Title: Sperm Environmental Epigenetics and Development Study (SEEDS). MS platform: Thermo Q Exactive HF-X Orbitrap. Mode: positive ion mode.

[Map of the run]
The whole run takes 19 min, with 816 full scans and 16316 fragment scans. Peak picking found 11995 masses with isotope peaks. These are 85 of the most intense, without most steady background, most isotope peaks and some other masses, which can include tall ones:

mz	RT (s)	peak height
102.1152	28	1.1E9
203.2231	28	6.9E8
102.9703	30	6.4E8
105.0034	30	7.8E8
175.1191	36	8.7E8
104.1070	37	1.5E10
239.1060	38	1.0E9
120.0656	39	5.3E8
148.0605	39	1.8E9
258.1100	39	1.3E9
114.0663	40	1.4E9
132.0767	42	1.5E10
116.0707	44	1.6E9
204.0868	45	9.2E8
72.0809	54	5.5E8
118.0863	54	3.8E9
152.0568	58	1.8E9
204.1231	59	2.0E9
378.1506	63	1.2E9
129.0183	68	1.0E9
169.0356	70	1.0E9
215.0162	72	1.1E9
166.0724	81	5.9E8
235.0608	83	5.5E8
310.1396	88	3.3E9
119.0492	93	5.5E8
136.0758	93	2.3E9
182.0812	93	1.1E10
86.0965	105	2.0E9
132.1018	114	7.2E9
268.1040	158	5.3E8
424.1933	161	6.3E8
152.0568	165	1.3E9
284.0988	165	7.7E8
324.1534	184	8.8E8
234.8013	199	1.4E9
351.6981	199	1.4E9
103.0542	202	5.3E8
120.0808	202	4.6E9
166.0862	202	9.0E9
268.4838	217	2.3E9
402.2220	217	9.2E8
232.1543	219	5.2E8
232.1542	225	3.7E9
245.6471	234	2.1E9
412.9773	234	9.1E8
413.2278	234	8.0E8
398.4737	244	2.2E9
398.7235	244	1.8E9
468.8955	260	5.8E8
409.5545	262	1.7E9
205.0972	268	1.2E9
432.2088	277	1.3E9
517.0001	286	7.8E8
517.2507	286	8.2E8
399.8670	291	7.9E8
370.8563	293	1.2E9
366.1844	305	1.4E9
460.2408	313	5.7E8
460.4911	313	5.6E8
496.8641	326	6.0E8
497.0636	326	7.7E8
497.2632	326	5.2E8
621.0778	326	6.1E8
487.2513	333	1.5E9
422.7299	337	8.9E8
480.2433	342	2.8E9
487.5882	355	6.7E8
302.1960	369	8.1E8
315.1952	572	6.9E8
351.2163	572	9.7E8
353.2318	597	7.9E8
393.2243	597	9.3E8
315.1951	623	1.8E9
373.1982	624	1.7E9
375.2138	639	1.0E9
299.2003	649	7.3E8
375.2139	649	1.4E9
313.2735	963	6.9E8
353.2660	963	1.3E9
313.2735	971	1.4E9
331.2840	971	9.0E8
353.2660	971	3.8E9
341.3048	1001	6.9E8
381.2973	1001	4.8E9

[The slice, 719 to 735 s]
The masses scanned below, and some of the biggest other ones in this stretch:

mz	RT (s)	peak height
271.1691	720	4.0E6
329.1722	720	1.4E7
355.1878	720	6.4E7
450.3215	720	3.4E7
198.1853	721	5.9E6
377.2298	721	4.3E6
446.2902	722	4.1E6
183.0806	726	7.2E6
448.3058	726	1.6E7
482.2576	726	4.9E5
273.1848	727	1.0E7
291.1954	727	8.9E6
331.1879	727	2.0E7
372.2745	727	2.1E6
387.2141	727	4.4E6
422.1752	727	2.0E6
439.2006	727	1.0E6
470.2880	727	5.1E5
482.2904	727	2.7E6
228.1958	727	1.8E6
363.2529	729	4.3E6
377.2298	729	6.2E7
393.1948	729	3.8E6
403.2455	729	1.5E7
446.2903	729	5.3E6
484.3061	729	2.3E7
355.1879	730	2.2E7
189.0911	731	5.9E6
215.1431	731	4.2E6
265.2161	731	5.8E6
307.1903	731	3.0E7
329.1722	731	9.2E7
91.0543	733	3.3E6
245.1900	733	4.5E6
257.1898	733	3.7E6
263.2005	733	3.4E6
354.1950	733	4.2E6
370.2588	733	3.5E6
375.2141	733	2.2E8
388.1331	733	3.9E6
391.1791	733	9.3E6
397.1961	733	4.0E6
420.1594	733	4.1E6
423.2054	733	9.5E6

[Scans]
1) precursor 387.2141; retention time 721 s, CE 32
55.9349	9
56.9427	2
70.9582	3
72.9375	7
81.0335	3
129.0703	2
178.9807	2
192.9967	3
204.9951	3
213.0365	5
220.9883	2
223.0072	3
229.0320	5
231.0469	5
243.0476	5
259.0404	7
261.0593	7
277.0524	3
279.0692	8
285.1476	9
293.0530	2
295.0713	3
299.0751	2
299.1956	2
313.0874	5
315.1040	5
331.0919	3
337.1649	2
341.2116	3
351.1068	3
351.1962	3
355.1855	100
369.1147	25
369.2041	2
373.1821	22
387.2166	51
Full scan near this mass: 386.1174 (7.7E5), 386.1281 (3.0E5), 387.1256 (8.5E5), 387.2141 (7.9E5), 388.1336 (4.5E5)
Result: Composition C21H32NaO5+; not identified further. This scan alone may not settle the call. The spectrum may be mixed.

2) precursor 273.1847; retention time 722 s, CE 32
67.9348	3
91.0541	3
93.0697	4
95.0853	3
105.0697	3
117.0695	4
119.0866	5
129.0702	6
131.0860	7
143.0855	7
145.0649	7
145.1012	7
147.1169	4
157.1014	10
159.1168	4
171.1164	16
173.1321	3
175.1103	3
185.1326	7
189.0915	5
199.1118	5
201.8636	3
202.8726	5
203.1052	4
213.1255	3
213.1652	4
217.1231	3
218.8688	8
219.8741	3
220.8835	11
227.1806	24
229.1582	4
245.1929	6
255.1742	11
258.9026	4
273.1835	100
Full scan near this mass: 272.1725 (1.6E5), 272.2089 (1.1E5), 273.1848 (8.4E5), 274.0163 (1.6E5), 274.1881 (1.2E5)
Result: Losses from the precursor: H2O to 255.1742, CH2O2 to 227.1806, C4H8 to 217.1231. Fragments with one fitting formula: 173.1321 C13H17+, 171.1164 C13H15+, 159.1168 C12H15+, 157.1014 C12H13+, 147.1169 C11H15+, 145.1012 C11H13+, 143.0855 C11H11+, 131.0860 C10H11+, 129.0702 C10H9+, 117.0695 C9H9+, 105.0697 C8H9+, 95.0853 C7H11+, 93.0697 C7H9+, 91.0541 C7H7+.

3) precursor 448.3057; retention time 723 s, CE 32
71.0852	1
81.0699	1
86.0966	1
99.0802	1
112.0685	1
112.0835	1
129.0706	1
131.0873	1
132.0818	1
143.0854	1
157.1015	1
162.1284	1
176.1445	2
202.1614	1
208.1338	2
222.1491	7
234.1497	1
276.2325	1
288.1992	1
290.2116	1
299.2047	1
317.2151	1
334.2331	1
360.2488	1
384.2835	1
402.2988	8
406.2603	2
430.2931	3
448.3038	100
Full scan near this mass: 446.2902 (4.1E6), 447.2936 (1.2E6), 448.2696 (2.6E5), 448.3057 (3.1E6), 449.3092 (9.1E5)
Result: Composition C26H42NO5+; not identified further.

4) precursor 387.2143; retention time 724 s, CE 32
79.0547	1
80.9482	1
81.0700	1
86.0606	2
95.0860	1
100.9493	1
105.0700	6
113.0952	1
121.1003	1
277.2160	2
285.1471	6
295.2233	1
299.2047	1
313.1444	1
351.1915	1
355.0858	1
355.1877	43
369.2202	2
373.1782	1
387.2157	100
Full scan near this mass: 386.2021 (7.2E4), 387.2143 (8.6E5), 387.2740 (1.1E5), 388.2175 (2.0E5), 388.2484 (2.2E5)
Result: C21H32NaO5+; most likely C21H32O5 as [M+Na]+. No structure assigned.
Candidates for C21H32O5 [M+Na]+, with the chance of each: Hericenol D, COCc1c(CO)cc(OC)c(CC=C(C)CC=CC(C)(C)OC)c1O, p=0.12; COC(C)(C)C(O)CCC(C)C1CCC(C)c2c(O)cc(C(=O)O)cc21, p=0.06; COCc1c(CO)cc(OC)c(CC=C(C)CC(C=C(C)C)OC)c1O, p=0.04; other, p=0.78
Peak assignments: 105.0700 C8H9+; 277.2160 C18H29O2+ (loss of C3H3NaO3); 285.1471 C16H22NaO3+ (loss of C5H10O2); 355.1877 C20H28NaO4+ (loss of CH4O); 387.2157 C21H32NaO5+ precursor

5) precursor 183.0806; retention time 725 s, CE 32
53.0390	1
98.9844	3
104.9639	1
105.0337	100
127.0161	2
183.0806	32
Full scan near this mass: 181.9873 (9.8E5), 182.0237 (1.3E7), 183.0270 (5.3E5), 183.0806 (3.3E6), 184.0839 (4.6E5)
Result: [M+H]+ of C13H10O, probably Benzophenone, O=C(c1ccccc1)c1ccccc1.
Candidates for C13H10O [M+H]+, with the chance of each: Benzophenone, O=C(c1ccccc1)c1ccccc1, p=0.82; 1-phenylhepta-3,5-diyn-1-one, CC#CC#CCC(=O)c1ccccc1, p=0.04; other, p=0.14
Peak assignments: 105.0337 C7H5O+ benzoyl; 183.0806 C13H11O+ precursor

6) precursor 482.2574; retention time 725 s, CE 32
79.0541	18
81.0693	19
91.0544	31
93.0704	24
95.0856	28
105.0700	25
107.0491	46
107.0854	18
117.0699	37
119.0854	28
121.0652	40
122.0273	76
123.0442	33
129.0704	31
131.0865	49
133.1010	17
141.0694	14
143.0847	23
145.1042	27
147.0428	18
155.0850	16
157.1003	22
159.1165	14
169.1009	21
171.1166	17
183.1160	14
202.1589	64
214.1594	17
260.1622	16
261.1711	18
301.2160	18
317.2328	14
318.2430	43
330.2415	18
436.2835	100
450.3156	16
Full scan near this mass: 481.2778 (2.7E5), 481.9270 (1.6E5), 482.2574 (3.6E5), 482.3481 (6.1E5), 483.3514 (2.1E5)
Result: C25H40NO6S+; most likely C25H39NO6S as [M+H]+. No structure assigned. This scan alone may not settle the call. The spectrum may be mixed.
Peak assignments: 79.0541 C6H7+; 81.0693 C6H9+; 91.0544 C7H7+; 93.0704 C7H9+; 95.0856 C7H11+; 105.0700 C8H9+; 107.0491 C7H7O+; 107.0854 C8H11+; 117.0699 C9H9+; 119.0854 C9H11+; 121.0652 C8H9O+; 122.0273 C3H8NO2S+; 123.0442 C7H7O2+; 129.0704 C10H9+; 131.0865 C10H11+; 133.1010 C10H13+; 141.0694 C11H9+; 143.0847 C11H11+; 145.1042 C8H17S+; 155.0850 C12H11+; 159.1165 C12H15+; 169.1009 C13H13+; 171.1166 C13H15+; 202.1589 C14H20N+; 214.1594 C15H20N+; 301.2160 C20H29O2+ (loss of C5H11NO4S); 317.2328 C17H33O5+ (loss of C8H7NOS); 318.2430 C20H32NO2+ (loss of C5H8O4S); 436.2835 C25H40O6+•

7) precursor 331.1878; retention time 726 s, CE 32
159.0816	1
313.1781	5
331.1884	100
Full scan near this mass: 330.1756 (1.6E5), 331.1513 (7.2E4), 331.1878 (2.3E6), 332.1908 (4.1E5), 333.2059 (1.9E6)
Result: Tentative composition C18H28NaO4+. This scan alone may not settle the call.
Peak assignments: 159.0816 C11H11O+; 313.1781 C18H26NaO3+ (loss of H2O); 331.1884 C18H28NaO4+ precursor

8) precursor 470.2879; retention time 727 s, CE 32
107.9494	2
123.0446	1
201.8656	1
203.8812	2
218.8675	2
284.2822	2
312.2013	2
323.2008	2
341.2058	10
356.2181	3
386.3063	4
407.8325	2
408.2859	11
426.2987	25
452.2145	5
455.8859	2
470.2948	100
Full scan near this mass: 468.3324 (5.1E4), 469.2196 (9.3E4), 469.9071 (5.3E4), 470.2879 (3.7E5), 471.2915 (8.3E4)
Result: Losses from the precursor: CO2 to 426.2987. Fragments with one fitting formula: 123.0446 C7H7O2+.

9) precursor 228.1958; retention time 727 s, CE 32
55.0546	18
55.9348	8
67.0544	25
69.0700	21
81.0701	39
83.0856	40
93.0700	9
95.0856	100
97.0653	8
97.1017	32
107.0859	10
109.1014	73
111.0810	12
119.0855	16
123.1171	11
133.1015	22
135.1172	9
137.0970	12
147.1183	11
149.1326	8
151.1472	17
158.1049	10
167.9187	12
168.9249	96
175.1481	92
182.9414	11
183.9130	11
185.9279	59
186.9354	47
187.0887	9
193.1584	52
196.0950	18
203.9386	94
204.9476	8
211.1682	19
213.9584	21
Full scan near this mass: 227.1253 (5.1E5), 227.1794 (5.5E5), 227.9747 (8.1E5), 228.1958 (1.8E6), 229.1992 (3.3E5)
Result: Losses from the precursor: H2O + NH3 to 193.1584. Fragments with one fitting formula: 123.1171 C9H15+, 111.0810 C7H11O+, 109.1014 C8H13+, 97.1017 C7H13+, 97.0653 C6H9O+, 95.0856 C7H11+, 83.0856 C6H11+, 81.0701 C6H9+, 69.0700 C5H9+, 67.0544 C5H7+, 55.0546 C4H7+.

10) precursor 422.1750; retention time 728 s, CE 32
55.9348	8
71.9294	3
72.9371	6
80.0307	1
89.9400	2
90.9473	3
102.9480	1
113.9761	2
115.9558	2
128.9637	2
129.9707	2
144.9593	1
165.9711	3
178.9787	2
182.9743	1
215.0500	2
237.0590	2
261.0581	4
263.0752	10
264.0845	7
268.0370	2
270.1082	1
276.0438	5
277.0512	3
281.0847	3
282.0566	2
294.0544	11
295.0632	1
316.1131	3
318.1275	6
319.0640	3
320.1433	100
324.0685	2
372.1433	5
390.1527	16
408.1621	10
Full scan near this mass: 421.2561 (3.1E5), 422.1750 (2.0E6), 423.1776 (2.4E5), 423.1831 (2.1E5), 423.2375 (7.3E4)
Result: Reads as iron adduct ion (FeC16H35N4O3Cl+).

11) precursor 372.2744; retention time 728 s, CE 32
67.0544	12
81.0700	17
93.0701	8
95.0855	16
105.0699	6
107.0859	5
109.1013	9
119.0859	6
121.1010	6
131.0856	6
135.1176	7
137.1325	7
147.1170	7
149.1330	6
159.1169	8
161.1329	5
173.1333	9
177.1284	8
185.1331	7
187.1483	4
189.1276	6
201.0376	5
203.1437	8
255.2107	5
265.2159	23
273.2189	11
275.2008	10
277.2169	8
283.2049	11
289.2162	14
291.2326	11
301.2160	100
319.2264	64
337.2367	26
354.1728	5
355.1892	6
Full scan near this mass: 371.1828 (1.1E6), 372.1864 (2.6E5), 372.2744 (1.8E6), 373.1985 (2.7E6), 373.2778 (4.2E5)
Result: C20H38NO5+; most likely C20H34O5 as [M+NH4]+. No structure assigned. Likely class: Fatty Acyls.
Peak assignments: 67.0544 C5H7+; 81.0700 C6H9+; 93.0701 C7H9+; 95.0855 C7H11+; 105.0699 C8H9+; 107.0859 C8H11+; 109.1013 C8H13+; 119.0859 C9H11+; 121.1010 C9H13+; 131.0856 C10H11+; 135.1176 C10H15+; 137.1325 C10H17+; 147.1170 C11H15+; 149.1330 C11H17+; 159.1169 C12H15+; 161.1329 C12H17+; 173.1333 C13H17+; 177.1284 C12H17O+; 185.1331 C14H17+; 187.1483 C14H19+; 189.1276 C13H17O+; 203.1437 C14H19O+; 255.2107 C19H27+; 265.2159 C17H29O2+ (loss of C3H9NO3); 275.2008 C18H27O2+; 277.2169 C18H29O2+; 283.2049 C20H27O+; 289.2162 C19H29O2+; 291.2326 C19H31O2+; 301.2160 C20H29O2+; 319.2264 C20H31O3+ (loss of 2 H2O + NH3); 337.2367 C20H33O4+ (loss of H2O + NH3)

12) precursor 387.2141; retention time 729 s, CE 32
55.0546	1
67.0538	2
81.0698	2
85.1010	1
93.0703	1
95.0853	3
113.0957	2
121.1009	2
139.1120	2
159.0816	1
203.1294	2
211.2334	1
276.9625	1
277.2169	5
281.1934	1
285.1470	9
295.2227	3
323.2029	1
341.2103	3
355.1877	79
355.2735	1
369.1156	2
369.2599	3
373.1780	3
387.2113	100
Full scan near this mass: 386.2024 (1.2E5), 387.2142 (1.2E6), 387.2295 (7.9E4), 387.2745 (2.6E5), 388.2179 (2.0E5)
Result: Candidate ion formulas, none certain: C21H32NaO5+, score 0.16. Losses from the precursor: CH4O to 355.1877.

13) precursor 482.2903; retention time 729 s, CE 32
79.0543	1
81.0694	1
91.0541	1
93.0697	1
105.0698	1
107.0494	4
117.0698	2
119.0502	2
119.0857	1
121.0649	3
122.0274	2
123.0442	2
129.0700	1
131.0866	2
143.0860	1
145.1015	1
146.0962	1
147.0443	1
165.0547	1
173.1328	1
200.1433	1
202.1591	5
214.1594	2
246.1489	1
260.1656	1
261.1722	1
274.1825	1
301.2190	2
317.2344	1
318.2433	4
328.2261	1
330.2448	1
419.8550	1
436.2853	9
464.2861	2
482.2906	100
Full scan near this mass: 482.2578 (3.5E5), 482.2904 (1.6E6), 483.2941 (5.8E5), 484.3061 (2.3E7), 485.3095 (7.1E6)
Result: Composition C29H40NO5+; not identified further. This scan alone may not settle the call.
Peak assignments: 79.0543 C6H7+; 81.0694 C6H9+; 91.0541 C7H7+; 93.0697 C7H9+; 105.0698 C8H9+; 107.0494 C7H7O+; 117.0698 C9H9+; 119.0502 C8H7O+; 119.0857 C9H11+; 121.0649 C8H9O+; 123.0442 C7H7O2+; 129.0700 C10H9+; 131.0866 C10H11+; 143.0860 C11H11+; 145.1015 C11H13+; 146.0962 C10H12N+; 147.0443 C9H7O2+; 165.0547 C9H9O3+; 173.1328 C13H17+; 200.1433 C14H18N+; 202.1591 C14H20N+; 214.1594 C15H20N+; 246.1489 C15H20NO2+; 260.1656 C16H22NO2+; 261.1722 C16H23NO2+•; 317.2344 C20H31NO2+•; 318.2433 C20H32NO2+ (loss of C9H8O3); 436.2853 C28H38NO3+ (loss of CH2O2); 482.2906 C29H40NO5+ precursor

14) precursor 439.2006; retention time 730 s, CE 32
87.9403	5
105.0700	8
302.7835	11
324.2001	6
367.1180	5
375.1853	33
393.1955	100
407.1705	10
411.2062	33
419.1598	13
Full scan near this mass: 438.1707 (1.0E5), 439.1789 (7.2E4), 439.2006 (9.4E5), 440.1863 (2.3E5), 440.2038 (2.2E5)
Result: Candidate ion formulas, none certain: C28H27N2O3+, score 0.26; C20H31N4O5S+, score 0.17; C24H33NaO4P+, score 0.09. Losses from the precursor: CO to 411.2062, CH2O2 to 393.1955, CH2O2 + H2O to 375.1853. Fragments with one fitting formula: 105.0700 C8H9+.

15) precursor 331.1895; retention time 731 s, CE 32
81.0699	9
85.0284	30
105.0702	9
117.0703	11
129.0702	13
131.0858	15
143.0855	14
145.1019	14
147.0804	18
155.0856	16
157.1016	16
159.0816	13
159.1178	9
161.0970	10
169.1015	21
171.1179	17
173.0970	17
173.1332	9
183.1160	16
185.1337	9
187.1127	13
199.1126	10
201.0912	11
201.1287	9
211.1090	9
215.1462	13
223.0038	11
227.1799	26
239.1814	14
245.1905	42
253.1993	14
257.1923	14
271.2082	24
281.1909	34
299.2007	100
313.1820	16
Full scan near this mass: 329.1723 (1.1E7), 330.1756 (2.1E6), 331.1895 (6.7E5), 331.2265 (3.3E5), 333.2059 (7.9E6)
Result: Candidate ion formulas, none certain: C20H27O4+, score 0.82. Top candidate: [M+H]+ of C20H26O4. If C20H27O4+: peaks explained: 245.1905 C17H25O+, 227.1799 C17H23+, 201.0912 C13H13O2+, 199.1126 C14H15O+, 187.1127 C13H15O+, 173.1332 C13H17+, 173.0970 C12H13O+, 171.1179 C13H15+, 169.1015 C13H13+, 161.0970 C11H13O+, 159.1178 C12H15+, 157.1016 C12H13+, 155.0856 C12H11+, 147.0804 C10H11O+, 145.1019 C11H13+, 143.0855 C11H11+, 131.0858 C10H11+, 129.0702 C10H9+, 117.0703 C9H9+, 105.0702 C8H9+, 85.0284 C4H5O2+, 81.0699 C6H9+. Losses from the precursor: C3H2O3 to 245.1905.

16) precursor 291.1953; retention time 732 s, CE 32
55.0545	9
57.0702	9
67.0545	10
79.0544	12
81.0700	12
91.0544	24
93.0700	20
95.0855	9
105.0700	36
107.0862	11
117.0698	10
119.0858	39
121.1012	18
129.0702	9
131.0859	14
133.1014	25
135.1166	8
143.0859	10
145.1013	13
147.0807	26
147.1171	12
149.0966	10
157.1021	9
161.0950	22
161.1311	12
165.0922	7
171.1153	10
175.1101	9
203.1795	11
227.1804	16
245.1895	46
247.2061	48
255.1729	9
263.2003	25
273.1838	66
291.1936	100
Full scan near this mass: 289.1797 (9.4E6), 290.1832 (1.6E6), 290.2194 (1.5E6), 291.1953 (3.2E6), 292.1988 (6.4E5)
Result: Losses from the precursor: H2O to 273.1838, CO to 263.2003, CO2 to 247.2061, CH2O2 to 245.1895. Fragments with one fitting formula: 149.0966 C10H13O+, 147.1171 C11H15+, 145.1013 C11H13+, 143.0859 C11H11+, 135.1166 C10H15+, 133.1014 C10H13+, 131.0859 C10H11+, 129.0702 C10H9+, 121.1012 C9H13+, 119.0858 C9H11+, 117.0698 C9H9+, 107.0862 C8H11+, 105.0700 C8H9+, 95.0855 C7H11+, 93.0700 C7H9+, 91.0544 C7H7+, 81.0700 C6H9+, 79.0544 C6H7+, 67.0545 C5H7+, 57.0702 C4H9+, 55.0545 C4H7+.

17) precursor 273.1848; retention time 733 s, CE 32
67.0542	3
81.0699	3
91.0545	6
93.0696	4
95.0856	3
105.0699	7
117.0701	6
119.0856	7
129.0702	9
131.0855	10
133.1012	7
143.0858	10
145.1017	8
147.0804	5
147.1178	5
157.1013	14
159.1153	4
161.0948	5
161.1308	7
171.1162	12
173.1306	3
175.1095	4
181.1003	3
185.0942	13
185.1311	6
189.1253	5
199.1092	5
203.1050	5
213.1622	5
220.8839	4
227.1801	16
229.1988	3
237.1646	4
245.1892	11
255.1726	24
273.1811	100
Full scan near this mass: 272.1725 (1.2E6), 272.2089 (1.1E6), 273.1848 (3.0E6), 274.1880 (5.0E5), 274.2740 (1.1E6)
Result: Losses from the precursor: CO to 245.1892, 2 H2O to 237.1646, CH2O2 to 227.1801. Fragments with one fitting formula: 157.1013 C12H13+, 145.1017 C11H13+, 143.0858 C11H11+, 133.1012 C10H13+, 131.0855 C10H11+, 129.0702 C10H9+, 119.0856 C9H11+, 117.0701 C9H9+, 105.0699 C8H9+, 95.0856 C7H11+, 93.0696 C7H9+, 91.0545 C7H7+, 81.0699 C6H9+, 67.0542 C5H7+.

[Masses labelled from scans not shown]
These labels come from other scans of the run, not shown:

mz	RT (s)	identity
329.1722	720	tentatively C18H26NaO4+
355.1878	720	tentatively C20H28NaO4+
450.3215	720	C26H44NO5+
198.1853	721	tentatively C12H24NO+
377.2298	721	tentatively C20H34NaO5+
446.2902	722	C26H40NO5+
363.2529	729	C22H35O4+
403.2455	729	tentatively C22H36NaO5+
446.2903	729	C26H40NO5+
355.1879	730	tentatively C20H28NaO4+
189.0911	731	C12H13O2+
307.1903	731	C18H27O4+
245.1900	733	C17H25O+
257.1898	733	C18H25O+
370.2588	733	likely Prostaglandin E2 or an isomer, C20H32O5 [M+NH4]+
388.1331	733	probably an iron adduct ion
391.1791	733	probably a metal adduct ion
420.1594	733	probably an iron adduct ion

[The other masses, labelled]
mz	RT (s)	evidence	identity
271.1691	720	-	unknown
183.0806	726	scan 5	likely Benzophenone, C13H10O [M+H]+, usually a lab contaminant
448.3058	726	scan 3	probably C26H42NO5+
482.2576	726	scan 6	probably C25H39NO6S [M+H]+ (the spectrum may be mixed)
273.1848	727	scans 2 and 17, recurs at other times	unknown (perhaps background, or a peak's tail)
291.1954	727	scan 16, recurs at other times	unknown (perhaps background, or a peak's tail)
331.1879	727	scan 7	tentatively C18H28NaO4+
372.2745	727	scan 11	probably C20H34O5 [M+NH4]+
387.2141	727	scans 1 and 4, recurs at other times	probably C21H32O5 [M+Na]+ (perhaps background, or a peak's tail)
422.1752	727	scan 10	probably an iron adduct ion
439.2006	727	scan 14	unknown
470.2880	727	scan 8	unknown
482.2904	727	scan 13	probably C29H40NO5+
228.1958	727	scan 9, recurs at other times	unknown (perhaps background, or a peak's tail)
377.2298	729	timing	probably [M+Na]+ of the molecule that gives 372.2745 (C20H34O5)
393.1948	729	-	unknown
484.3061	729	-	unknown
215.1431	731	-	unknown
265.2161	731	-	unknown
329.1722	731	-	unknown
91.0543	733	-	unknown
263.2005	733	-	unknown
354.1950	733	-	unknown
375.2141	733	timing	probably [M+Na]+ of the molecule that gives 370.2588 (likely Prostaglandin E2 or an isomer)
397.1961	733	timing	probably [M+2Na-H]+ of the molecule that gives 370.2588 (likely Prostaglandin E2 or an isomer)
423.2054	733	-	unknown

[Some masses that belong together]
- At 727 s, 2 masses probably come from one molecule, C20H34O5: 372.2745 [M+NH4]+ and 377.2298 [M+Na]+.
- At 733 s, 3 masses probably come from one molecule, likely Prostaglandin E2 or an isomer (C20H32O5): 370.2588 [M+NH4]+, 375.2141 [M+Na]+ and 397.1961 [M+2Na-H]+.